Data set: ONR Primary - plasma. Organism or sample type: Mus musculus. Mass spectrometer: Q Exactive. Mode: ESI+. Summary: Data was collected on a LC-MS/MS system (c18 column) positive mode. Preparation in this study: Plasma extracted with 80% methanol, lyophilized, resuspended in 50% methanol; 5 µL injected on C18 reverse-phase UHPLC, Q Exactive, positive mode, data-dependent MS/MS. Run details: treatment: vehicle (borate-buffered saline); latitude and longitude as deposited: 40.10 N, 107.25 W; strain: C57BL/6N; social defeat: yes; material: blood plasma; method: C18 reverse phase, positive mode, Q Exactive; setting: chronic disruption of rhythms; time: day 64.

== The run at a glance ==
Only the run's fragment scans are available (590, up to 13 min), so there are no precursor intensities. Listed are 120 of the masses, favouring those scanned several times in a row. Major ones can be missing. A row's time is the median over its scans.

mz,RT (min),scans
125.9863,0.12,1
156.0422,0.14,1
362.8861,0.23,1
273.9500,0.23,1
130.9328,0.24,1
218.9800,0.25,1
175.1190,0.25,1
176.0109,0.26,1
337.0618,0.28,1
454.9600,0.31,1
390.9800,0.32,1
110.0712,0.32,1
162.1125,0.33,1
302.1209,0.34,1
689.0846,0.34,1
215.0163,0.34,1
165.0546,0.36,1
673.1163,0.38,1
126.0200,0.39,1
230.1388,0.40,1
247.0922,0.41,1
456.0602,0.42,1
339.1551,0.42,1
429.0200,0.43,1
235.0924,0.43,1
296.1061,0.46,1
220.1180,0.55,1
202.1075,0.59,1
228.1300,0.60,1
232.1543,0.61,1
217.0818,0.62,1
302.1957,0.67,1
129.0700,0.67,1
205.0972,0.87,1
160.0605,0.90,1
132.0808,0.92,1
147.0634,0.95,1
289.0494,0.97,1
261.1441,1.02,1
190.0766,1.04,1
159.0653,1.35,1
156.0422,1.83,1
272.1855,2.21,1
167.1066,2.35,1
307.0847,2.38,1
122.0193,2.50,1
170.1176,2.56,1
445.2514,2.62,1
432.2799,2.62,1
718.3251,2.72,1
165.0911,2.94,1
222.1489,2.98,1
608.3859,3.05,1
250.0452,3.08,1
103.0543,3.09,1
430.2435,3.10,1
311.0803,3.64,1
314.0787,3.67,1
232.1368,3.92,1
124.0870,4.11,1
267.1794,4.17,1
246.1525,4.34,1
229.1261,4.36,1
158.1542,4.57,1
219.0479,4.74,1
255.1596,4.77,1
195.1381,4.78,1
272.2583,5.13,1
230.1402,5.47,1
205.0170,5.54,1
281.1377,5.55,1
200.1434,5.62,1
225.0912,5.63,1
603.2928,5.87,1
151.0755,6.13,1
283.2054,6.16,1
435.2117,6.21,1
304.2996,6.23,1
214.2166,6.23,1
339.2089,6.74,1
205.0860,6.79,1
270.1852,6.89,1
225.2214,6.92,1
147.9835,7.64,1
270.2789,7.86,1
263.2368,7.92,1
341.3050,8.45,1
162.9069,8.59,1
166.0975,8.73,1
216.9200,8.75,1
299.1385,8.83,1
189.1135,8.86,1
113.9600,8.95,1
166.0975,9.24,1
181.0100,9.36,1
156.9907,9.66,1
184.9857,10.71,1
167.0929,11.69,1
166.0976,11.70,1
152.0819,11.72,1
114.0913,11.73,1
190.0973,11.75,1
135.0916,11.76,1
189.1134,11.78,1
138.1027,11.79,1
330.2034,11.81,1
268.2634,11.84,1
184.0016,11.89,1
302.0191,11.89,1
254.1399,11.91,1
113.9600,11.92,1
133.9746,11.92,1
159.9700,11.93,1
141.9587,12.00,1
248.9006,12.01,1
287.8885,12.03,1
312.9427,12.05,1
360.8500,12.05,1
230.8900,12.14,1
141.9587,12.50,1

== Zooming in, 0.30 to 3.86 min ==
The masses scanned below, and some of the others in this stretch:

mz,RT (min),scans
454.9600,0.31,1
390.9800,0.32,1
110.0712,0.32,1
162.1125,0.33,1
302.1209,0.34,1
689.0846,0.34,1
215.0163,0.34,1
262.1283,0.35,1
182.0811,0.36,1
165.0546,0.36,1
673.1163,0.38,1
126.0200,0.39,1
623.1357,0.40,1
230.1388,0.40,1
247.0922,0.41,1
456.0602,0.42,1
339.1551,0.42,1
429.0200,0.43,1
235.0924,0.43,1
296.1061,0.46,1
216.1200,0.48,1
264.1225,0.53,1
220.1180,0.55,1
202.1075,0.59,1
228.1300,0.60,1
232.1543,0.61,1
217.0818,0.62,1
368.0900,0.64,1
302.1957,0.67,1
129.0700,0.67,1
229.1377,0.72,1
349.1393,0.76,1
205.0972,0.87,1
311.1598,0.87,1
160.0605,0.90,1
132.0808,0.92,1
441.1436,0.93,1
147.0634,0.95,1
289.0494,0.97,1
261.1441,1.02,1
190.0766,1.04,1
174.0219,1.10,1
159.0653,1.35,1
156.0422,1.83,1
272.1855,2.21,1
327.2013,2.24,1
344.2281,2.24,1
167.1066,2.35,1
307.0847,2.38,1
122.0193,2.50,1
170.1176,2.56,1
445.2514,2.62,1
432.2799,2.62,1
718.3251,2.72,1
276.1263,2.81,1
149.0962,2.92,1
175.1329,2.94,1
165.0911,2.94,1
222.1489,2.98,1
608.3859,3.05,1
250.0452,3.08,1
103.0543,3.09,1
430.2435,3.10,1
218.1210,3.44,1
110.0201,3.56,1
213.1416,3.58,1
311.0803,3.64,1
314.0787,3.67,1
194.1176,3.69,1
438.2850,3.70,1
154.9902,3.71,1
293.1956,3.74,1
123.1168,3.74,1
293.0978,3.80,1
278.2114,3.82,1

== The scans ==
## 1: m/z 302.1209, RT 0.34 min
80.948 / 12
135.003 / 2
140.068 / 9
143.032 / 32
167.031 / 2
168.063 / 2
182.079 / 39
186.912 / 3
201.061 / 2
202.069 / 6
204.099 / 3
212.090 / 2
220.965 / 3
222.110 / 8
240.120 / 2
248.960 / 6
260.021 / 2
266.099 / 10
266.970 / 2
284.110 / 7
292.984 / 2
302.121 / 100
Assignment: Ion C11H21NNaO7+, likely [M+Na]+ of C11H21NO7; structure open.
Possible structures for C11H21NO7 [M+Na]+ (probability): CC(C)C(NC(C=O)C(O)C(O)C(O)CO)C(=O)O, p=13%; N-(1-deoxy-fructopyranos-1-yl)-valine betaine, CC(C)C(NCC1(O)OCC(O)C(O)C1O)C(=O)O, p=5%; something else, p=82%
Annotated peaks: 140.068 C5H11NNaO2+; 143.032 C4H8NaO4+; 167.031 C6H8NaO4+; 168.063 C6H11NNaO3+; 182.079 C7H13NNaO3+; 202.069 C6H13NNaO5+; 212.090 C8H15NNaO4+ (loss of C3H6O3); 222.110 C10H17NNaO3+ (loss of CH4O4); 240.120 C10H19NNaO4+ (loss of CH2O3); 284.110 C11H19NNaO6+ (loss of H2O); 302.121 C11H21NNaO7+ precursor

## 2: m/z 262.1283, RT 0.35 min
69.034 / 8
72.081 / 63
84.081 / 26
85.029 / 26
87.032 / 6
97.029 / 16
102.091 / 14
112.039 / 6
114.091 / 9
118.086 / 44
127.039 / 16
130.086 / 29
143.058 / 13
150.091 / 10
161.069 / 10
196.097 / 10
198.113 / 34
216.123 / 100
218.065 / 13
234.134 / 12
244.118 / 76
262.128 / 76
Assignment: Composition C11H20NO6+; not identified further. Likely class: Carboxylic acids and derivatives.
Possible structures for C11H21NO7 [M+H-H2O]+ (probability): N-(1-Deoxy-1-fructosyl)valine, CC(C)C(NCC1(O)OC(CO)C(O)C1O)C(=O)O, p=16%; CC(C)C(NCC(=O)C(O)C(O)C(O)CO)C(=O)O, p=10%; N-(1-deoxy-fructopyranos-1-yl)-valine betaine, CC(C)C(NCC1(O)OCC(O)C(O)C1O)C(=O)O, p=4%; something else, p=70%
Annotated peaks: 69.034 C4H5O+; 72.081 C4H10N+; 84.081 C5H10N+; 85.029 C4H5O2+; 97.029 C5H5O2+; 102.091 C5H12NO+; 112.039 C5H6NO2+; 114.091 C6H12NO+; 118.086 C5H12NO2+; 127.039 C6H7O3+; 130.086 C6H12NO2+; 150.091 C9H12NO+; 196.097 C10H14NO3+; 198.113 C10H16NO3+ (loss of CH2O2 + H2O); 216.123 C10H18NO4+ (loss of CH2O2); 218.065 C8H12NO6+ (loss of C3H8); 234.134 C10H20NO5+ (loss of CO); 244.118 C11H18NO5+ (loss of H2O); 262.128 C11H20NO6+ precursor

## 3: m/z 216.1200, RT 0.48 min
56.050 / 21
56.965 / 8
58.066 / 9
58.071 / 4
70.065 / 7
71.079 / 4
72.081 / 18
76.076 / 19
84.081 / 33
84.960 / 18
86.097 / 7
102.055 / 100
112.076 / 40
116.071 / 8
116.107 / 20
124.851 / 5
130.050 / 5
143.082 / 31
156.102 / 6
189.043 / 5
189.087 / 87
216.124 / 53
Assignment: Small ions: 143.082 C6H11N2O2+, 116.107 C6H14NO+, 86.097 C5H12N+, 76.076 C3H10NO+, 72.081 C4H10N+, 58.066 C3H8N+. No formula scored well. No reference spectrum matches.

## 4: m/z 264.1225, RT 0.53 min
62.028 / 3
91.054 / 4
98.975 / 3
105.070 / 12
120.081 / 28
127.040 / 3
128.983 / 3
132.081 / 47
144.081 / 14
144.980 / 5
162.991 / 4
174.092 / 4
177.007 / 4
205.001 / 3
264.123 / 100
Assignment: Composition C14H18NO4+; not identified further.
Annotated peaks: 91.054 C7H7+; 105.070 C8H9+; 120.081 C8H10N+; 127.040 C6H7O3+; 132.081 C9H10N+; 144.081 C10H10N+; 174.092 C11H12NO+ (loss of C3H6O3); 264.123 C14H18NO4+ precursor

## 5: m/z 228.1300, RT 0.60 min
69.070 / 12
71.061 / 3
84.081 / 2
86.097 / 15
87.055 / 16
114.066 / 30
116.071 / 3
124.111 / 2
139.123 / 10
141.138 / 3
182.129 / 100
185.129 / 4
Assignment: Small ions: 87.055 C3H7N2O+. No formula scored well. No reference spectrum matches.

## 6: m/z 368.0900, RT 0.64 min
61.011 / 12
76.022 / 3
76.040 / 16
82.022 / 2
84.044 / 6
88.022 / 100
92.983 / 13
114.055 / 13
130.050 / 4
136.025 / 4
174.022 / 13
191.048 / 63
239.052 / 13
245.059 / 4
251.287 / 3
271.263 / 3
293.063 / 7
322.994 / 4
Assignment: Best formula C16H18FN3O2S2 as [M+H]+; not identified further.
Annotated peaks: 61.011 C2H5S+; 76.040 C2H6NO2+; 84.044 C4H6NO+; 88.022 C3H6NS+; 92.983 C2H5S2+; 114.055 C5H8NO2+; 239.052 C15H11OS+

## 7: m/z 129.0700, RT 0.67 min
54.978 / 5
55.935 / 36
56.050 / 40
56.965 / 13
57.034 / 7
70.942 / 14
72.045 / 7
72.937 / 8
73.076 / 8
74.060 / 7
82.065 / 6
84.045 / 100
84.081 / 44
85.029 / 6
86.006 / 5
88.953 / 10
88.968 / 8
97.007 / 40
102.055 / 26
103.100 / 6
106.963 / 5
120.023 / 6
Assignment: No formula scored well. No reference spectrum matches.

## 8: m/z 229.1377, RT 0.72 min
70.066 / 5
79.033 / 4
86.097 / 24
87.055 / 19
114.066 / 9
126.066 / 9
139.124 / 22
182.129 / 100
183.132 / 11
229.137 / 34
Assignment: Ion C10H18N3O3+, likely [M+H]+ of C10H17N3O3; structure open. Likely class: Carboxylic acids and derivatives. The selected precursor is its M+1 isotope peak.

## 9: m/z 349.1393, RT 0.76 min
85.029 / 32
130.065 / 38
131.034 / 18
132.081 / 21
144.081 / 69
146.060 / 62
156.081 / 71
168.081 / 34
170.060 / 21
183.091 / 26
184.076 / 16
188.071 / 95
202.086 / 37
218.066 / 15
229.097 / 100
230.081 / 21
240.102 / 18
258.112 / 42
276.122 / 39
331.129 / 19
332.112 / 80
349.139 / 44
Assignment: Ion C17H21N2O6+, likely [M+H]+ of C17H20N2O6; structure open.
Annotated peaks: 85.029 C4H5O2+; 130.065 C9H8N+; 131.034 C5H7O4+; 132.081 C9H10N+; 144.081 C10H10N+; 146.060 C9H8NO+; 156.081 C11H10N+; 168.081 C12H10N+; 170.060 C11H8NO+; 183.091 C12H11N2+; 184.076 C12H10NO+; 188.071 C11H10NO2+; 202.086 C12H12NO2+; 218.066 C8H12NO6+; 229.097 C13H13N2O2+; 230.081 C13H12NO3+; 240.102 C15H14NO2+; 258.112 C15H16NO3+ (loss of C2H5NO3); 276.122 C15H18NO4+ (loss of C2H3NO2); 331.129 C17H19N2O5+ (loss of H2O); 332.112 C17H18NO6+ (loss of NH3); 349.139 C17H21N2O6+ precursor

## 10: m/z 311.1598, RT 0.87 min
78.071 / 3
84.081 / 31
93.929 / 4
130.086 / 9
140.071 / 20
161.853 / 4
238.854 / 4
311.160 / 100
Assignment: Composition C15H23N2O5+; not identified further. Likely class: Carboxylic acids and derivatives.
Annotated peaks: 84.081 C5H10N+; 130.086 C6H12NO2+; 140.071 C7H10NO2+; 311.160 C15H23N2O5+ precursor

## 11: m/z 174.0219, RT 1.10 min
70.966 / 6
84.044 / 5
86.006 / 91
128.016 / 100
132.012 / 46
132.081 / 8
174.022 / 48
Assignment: Ion C6H8NO3S+, likely [M+H]+ of C6H7NO3S; structure open.
Possible structures for C6H7NO3S [M+H]+ (probability): CC(=O)C1=NC(C(=O)O)CS1 (in silico), p=21%; 7-oxo-4-thia-1-azabicyclo[3.2.0]heptane-2-carboxylic acid, O=C(O)C1CSC2CC(=O)N21, p=7%; something else, p=72%
Annotated peaks: 84.044 C4H6NO+ (loss of C2H2O2S); 86.006 C3H4NS+ (loss of C3H4O3); 128.016 C5H6NOS+ (loss of CH2O2); 132.012 C4H6NO2S+ (loss of C2H2O); 174.022 C6H8NO3S+ precursor

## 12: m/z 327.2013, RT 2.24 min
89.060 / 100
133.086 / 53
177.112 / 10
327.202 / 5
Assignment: Composition C14H31O8+; not identified further. Likely class: Organooxygen compounds.
Annotated peaks: 89.060 C4H9O2+; 133.086 C6H13O3+; 177.112 C8H17O4+; 327.202 C14H31O8+ precursor

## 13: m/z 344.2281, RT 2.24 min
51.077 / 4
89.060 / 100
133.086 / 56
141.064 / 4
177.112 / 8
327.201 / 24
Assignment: Best structure, with high confidence: heptaethylene glycol, OCCOCCOCCOCCOCCOCCOCCO (C14H30O8, [M+NH4]+). Likely class: Organooxygen compounds.
Possible structures for C14H30O8 [M+NH4]+ (probability): heptaethylene glycol, OCCOCCOCCOCCOCCOCCOCCO, p=95%; something else, p=5%
Annotated peaks: 89.060 C4H9O2+ (*CCOCCO); 133.086 C6H13O3+ (*CCOCCOCCO); 177.112 C8H17O4+ (*CCOCCOCCOCCO); 327.201 C14H31O8+ (loss of NH3)

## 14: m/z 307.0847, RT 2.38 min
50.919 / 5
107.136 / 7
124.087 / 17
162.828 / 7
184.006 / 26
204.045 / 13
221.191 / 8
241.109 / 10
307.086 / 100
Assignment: Ion C13H15N4O3S+, likely [M+H]+ of C13H14N4O3S; structure open.
Possible structures for C13H14N4O3S [M+H]+ (probability): Cc1cc(C)nc(NS(=O)(=O)c2ccc(NC=O)cc2)n1, p=45%; formylsulfamethin, Cc1cc(NS(=O)(=O)c2ccc(NC=O)cc2)nc(C)n1, p=11%; C=Nc1ccc(S(=O)(=O)Nc2nc(C)cc(C)n2)cc1O (in silico), p=3%; something else, p=41%
Annotated peaks: 124.087 C6H10N3+; 184.006 C7H6NO3S+; 204.045 C6H10N3O3S+; 307.086 C13H15N4O3S+ precursor

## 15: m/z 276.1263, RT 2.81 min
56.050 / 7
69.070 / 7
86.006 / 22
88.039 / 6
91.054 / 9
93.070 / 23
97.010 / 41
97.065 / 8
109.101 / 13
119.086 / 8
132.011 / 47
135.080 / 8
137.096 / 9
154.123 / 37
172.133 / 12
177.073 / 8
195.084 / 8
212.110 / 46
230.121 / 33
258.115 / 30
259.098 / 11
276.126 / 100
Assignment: [M+H]+ of C12H21NO4S; best candidate, uncertain: 2-(7-carboxyheptyl)-1,3-thiazolidine-4-carboxylic acid, O=C(O)CCCCCCCC1NC(C(=O)O)CS1. Likely class: Carboxylic acids and derivatives.
Possible structures for C12H21NO4S [M+H]+ (probability): 2-(7-carboxyheptyl)-1,3-thiazolidine-4-carboxylic acid, O=C(O)CCCCCCCC1NC(C(=O)O)CS1, p=67%; something else, p=33%
Annotated peaks: 56.050 C3H6N+; 69.070 C5H9+; 86.006 C3H4NS+; 88.039 C3H6NO2+; 91.054 C7H7+; 93.070 C7H9+; 97.010 C5H5S+; 97.065 C6H9O+; 109.101 C8H13+; 119.086 C9H11+; 132.011 C4H6NO2S+; 135.080 C9H11O+; 137.096 C9H13O+; 154.123 C9H16NO+; 172.133 C9H18NO2+; 177.073 C11H13S+; 195.084 C11H15OS+; 212.110 C11H18NOS+ (loss of CH2O2 + H2O); 230.121 C11H20NO2S+ (loss of CH2O2); 258.115 C12H20NO3S+ (loss of H2O); 276.126 C12H22NO4S+ precursor

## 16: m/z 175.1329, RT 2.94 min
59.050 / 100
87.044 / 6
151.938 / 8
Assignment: Ion C9H19O3+, likely [M+H]+ of C9H18O3; structure open.
Possible structures for C9H18O3 [M+H]+ (probability): 2,4,6-Triethyl-1,3,5-trioxane, CCC1OC(CC)OC(CC)O1, p=26%; something else, p=74%
Annotated peaks: 59.050 C3H7O+; 87.044 C4H7O2+ (loss of C5H12O)

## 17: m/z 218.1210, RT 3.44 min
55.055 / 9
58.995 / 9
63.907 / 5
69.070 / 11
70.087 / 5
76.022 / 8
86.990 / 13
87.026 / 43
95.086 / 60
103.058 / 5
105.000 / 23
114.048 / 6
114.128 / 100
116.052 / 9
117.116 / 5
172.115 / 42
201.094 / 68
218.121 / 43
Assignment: Ion C10H20NO2S+, likely [M+H]+ of C10H19NO2S; structure open. Likely class: Carboxylic acids and derivatives.
Possible structures for C10H19NO2S [M+H]+ (probability): 2-hexyl-1,3-thiazolidine-4-carboxylic acid, CCCCCCC1NC(C(=O)O)CS1, p=38%; something else, p=62%
Annotated peaks: 55.055 C4H7+; 58.995 C2H3S+; 69.070 C5H9+; 76.022 C2H6NS+; 86.990 C3H3OS+; 87.026 C4H7S+; 95.086 C7H11+; 103.058 C5H11S+; 105.000 C3H5O2S+; 114.128 C7H16N+; 116.052 C5H10NS+; 172.115 C9H18NS+ (loss of CH2O2); 201.094 C10H17O2S+ (loss of NH3); 218.121 C10H20NO2S+ precursor

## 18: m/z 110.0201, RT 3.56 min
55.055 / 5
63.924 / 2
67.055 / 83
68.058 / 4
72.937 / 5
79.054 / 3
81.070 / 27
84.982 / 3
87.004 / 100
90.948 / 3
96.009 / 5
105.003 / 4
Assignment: Reads as inorganic or metal-containing ion. This scan alone may not settle the call.

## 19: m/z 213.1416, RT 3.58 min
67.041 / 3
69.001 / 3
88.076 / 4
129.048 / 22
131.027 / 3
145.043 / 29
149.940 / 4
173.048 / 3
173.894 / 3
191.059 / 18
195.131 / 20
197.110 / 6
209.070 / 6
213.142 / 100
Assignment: Neutral losses: H2O to 195.131. No formula scored well. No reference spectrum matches.

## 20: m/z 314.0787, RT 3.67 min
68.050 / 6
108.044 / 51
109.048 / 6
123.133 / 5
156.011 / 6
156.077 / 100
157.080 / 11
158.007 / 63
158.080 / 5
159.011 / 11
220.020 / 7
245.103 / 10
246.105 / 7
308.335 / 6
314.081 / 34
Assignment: Small ions: 156.077 C6H10N3O2+, 108.044 C6H6NO+, 68.050 C4H6N+. No formula scored well. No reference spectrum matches.

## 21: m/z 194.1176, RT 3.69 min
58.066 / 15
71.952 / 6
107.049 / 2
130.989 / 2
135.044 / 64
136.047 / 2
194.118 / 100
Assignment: [M]+ of C11H16NO2; best candidate, uncertain: (4-carboxyphenyl)methyl-trimethylazanium, C[N+](C)(C)Cc1ccc(C(=O)O)cc1.
Possible structures for C11H16NO2 [M]+ (probability): (4-carboxyphenyl)methyl-trimethylazanium, C[N+](C)(C)Cc1ccc(C(=O)O)cc1, p=57%; (3-carboxyphenyl)methyl-trimethylazanium, C[N+](C)(C)Cc1cccc(C(=O)O)c1, p=6%; something else, p=37%
Annotated peaks: 58.066 C3H8N+; 135.044 C8H7O2+ (loss of C3H9N); 194.118 C11H16NO2+ precursor

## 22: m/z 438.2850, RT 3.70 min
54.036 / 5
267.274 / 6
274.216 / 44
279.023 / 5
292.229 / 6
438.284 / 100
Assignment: Ion formula probably C24H40NO6+.
Annotated peaks: 274.216 C18H28NO+; 438.284 C24H40NO6+ precursor

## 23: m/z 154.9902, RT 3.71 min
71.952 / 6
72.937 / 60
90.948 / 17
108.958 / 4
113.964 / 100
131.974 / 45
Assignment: Reads as inorganic or metal-containing ion.

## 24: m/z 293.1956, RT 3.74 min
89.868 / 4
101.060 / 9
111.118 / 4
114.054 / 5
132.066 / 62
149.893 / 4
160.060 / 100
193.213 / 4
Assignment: Small ions: 101.060 C5H9O2+. No formula scored well. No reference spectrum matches.

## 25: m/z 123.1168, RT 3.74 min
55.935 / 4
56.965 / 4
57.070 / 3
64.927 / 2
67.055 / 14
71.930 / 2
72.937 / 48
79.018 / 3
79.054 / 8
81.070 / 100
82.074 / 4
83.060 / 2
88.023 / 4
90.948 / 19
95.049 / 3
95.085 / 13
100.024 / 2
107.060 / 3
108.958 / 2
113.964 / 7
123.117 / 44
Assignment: Composition C9H15+; not identified further. This scan alone may not settle the call.
Annotated peaks: 67.055 C5H7+ (loss of C4H8); 79.054 C6H7+ (loss of C3H8); 81.070 C6H9+ (loss of C3H6); 95.085 C7H11+ (loss of C2H4); 123.117 C9H15+ precursor

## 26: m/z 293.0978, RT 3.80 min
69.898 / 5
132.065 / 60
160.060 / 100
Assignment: Likely EDTA, O=C(O)CN(CCN(CC(=O)O)CC(=O)O)CC(=O)O (C10H16N2O8, [M+H]+).
Possible structures for C10H16N2O8 [M+H]+ (probability): EDTA, O=C(O)CN(CCN(CC(=O)O)CC(=O)O)CC(=O)O, p=71%; EDDS, O=C(O)CC(NCCNC(CC(=O)O)C(=O)O)C(=O)O, p=11%; O=COCN(CCN(CC(=O)O)CC(=O)O)COC=O, p=4%; something else, p=14%
Annotated peaks: 132.065 C5H10NO3+; 160.060 C6H10NO4+ (*CCN(CC(=O)O)CC(=O)O)

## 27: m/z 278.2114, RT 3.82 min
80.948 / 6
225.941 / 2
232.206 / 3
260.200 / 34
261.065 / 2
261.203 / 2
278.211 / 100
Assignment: Ion C17H28NO2+, likely [M+H]+ of C17H27NO2; structure open.
Annotated peaks: 232.206 C16H26N+ (loss of CH2O2); 260.200 C17H26NO+ (loss of H2O); 278.211 C17H28NO2+ precursor

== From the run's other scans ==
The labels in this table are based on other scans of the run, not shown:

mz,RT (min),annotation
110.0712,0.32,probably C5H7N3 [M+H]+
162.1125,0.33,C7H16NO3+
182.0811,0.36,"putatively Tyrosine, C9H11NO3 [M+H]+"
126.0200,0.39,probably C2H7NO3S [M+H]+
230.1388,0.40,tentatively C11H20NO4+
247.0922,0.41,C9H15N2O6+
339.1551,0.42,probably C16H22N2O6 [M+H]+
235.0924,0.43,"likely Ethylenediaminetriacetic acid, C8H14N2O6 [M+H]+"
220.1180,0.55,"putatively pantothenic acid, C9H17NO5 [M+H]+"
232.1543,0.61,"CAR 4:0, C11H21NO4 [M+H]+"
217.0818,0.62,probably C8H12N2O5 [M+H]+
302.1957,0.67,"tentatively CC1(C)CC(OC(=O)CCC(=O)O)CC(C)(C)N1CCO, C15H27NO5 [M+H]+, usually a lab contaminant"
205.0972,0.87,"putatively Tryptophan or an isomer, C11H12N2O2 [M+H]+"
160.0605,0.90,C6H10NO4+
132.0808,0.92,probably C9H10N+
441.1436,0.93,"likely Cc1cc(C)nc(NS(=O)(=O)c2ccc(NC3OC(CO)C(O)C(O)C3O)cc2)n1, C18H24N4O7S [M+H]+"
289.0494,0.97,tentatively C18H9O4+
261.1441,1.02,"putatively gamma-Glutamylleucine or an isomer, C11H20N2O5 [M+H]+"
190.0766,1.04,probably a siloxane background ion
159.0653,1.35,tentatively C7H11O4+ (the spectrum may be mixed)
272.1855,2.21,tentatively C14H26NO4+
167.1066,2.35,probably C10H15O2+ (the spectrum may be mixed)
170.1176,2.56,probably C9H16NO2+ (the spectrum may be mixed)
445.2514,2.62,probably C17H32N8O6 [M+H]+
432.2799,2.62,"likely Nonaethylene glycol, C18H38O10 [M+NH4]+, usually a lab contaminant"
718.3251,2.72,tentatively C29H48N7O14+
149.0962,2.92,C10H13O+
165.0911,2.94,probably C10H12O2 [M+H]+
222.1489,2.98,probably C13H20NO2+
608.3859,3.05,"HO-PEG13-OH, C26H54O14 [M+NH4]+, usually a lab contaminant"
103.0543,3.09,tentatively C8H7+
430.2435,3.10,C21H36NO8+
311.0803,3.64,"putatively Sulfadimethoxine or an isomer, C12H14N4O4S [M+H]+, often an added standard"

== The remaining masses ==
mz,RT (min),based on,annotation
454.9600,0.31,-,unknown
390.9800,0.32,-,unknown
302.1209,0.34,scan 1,probably C11H21NO7 [M+Na]+
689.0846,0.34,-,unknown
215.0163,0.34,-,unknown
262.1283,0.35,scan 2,C11H20NO6+
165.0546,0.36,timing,probably [M+H-NH3]+ of the molecule that gives 182.0811 (putatively Tyrosine)
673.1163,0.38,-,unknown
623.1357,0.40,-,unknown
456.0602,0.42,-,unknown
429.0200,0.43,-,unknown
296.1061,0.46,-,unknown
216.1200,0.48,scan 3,unknown
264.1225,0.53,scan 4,C14H18NO4+
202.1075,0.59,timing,probably [M+H-H2O]+ of the molecule that gives 220.1180 (putatively pantothenic acid)
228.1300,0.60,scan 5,unknown
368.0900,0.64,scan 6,probably C16H18FN3O2S2 [M+H]+
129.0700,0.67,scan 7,unknown
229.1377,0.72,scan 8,perhaps an isotope peak of C10H18N3O3+
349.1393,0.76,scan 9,probably C17H20N2O6 [M+H]+
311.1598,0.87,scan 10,C15H23N2O5+
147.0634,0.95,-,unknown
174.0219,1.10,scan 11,probably C6H7NO3S [M+H]+
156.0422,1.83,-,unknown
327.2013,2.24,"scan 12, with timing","probably [M+H]+ of the molecule that gives 344.2281 (heptaethylene glycol), usually a lab contaminant"
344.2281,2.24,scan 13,"heptaethylene glycol, C14H30O8 [M+NH4]+, usually a lab contaminant"
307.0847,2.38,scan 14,probably C13H14N4O3S [M+H]+
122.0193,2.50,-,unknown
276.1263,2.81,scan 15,"tentatively 2-(7-carboxyheptyl)-1,3-thiazolidine-4-carboxylic acid, C12H21NO4S [M+H]+"
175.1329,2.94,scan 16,probably C9H18O3 [M+H]+
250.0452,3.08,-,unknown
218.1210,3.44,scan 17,probably C10H19NO2S [M+H]+
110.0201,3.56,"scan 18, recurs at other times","probably an inorganic or metal-containing ion (perhaps background, or a peak's tail)"
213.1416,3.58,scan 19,unknown
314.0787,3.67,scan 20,unknown
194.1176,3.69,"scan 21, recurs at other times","tentatively (4-carboxyphenyl)methyl-trimethylazanium, C11H16NO2 [M]+, usually a lab contaminant (perhaps background, or a peak's tail)"
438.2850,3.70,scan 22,tentatively C24H40NO6+
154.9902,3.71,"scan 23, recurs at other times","probably an inorganic or metal-containing ion (perhaps background, or a peak's tail)"
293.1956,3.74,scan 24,unknown
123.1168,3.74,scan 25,probably C9H15+
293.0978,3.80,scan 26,"likely EDTA, C10H16N2O8 [M+H]+, usually a lab contaminant"
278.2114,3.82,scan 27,probably C17H27NO2 [M+H]+

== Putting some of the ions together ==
- At 0.36 min, 2 masses probably come from one molecule, putatively Tyrosine (C9H11NO3): 182.0811 [M+H]+ and 165.0546 [M+H-NH3]+.
- At 0.55 min, 2 masses probably come from one molecule, putatively pantothenic acid (C9H17NO5): 220.1180 [M+H]+ and 202.1075 [M+H-H2O]+.
- At 2.24 min, 2 masses probably come from one molecule, heptaethylene glycol (C14H30O8), usually a lab contaminant: 344.2281 [M+NH4]+ and 327.2013 [M+H]+.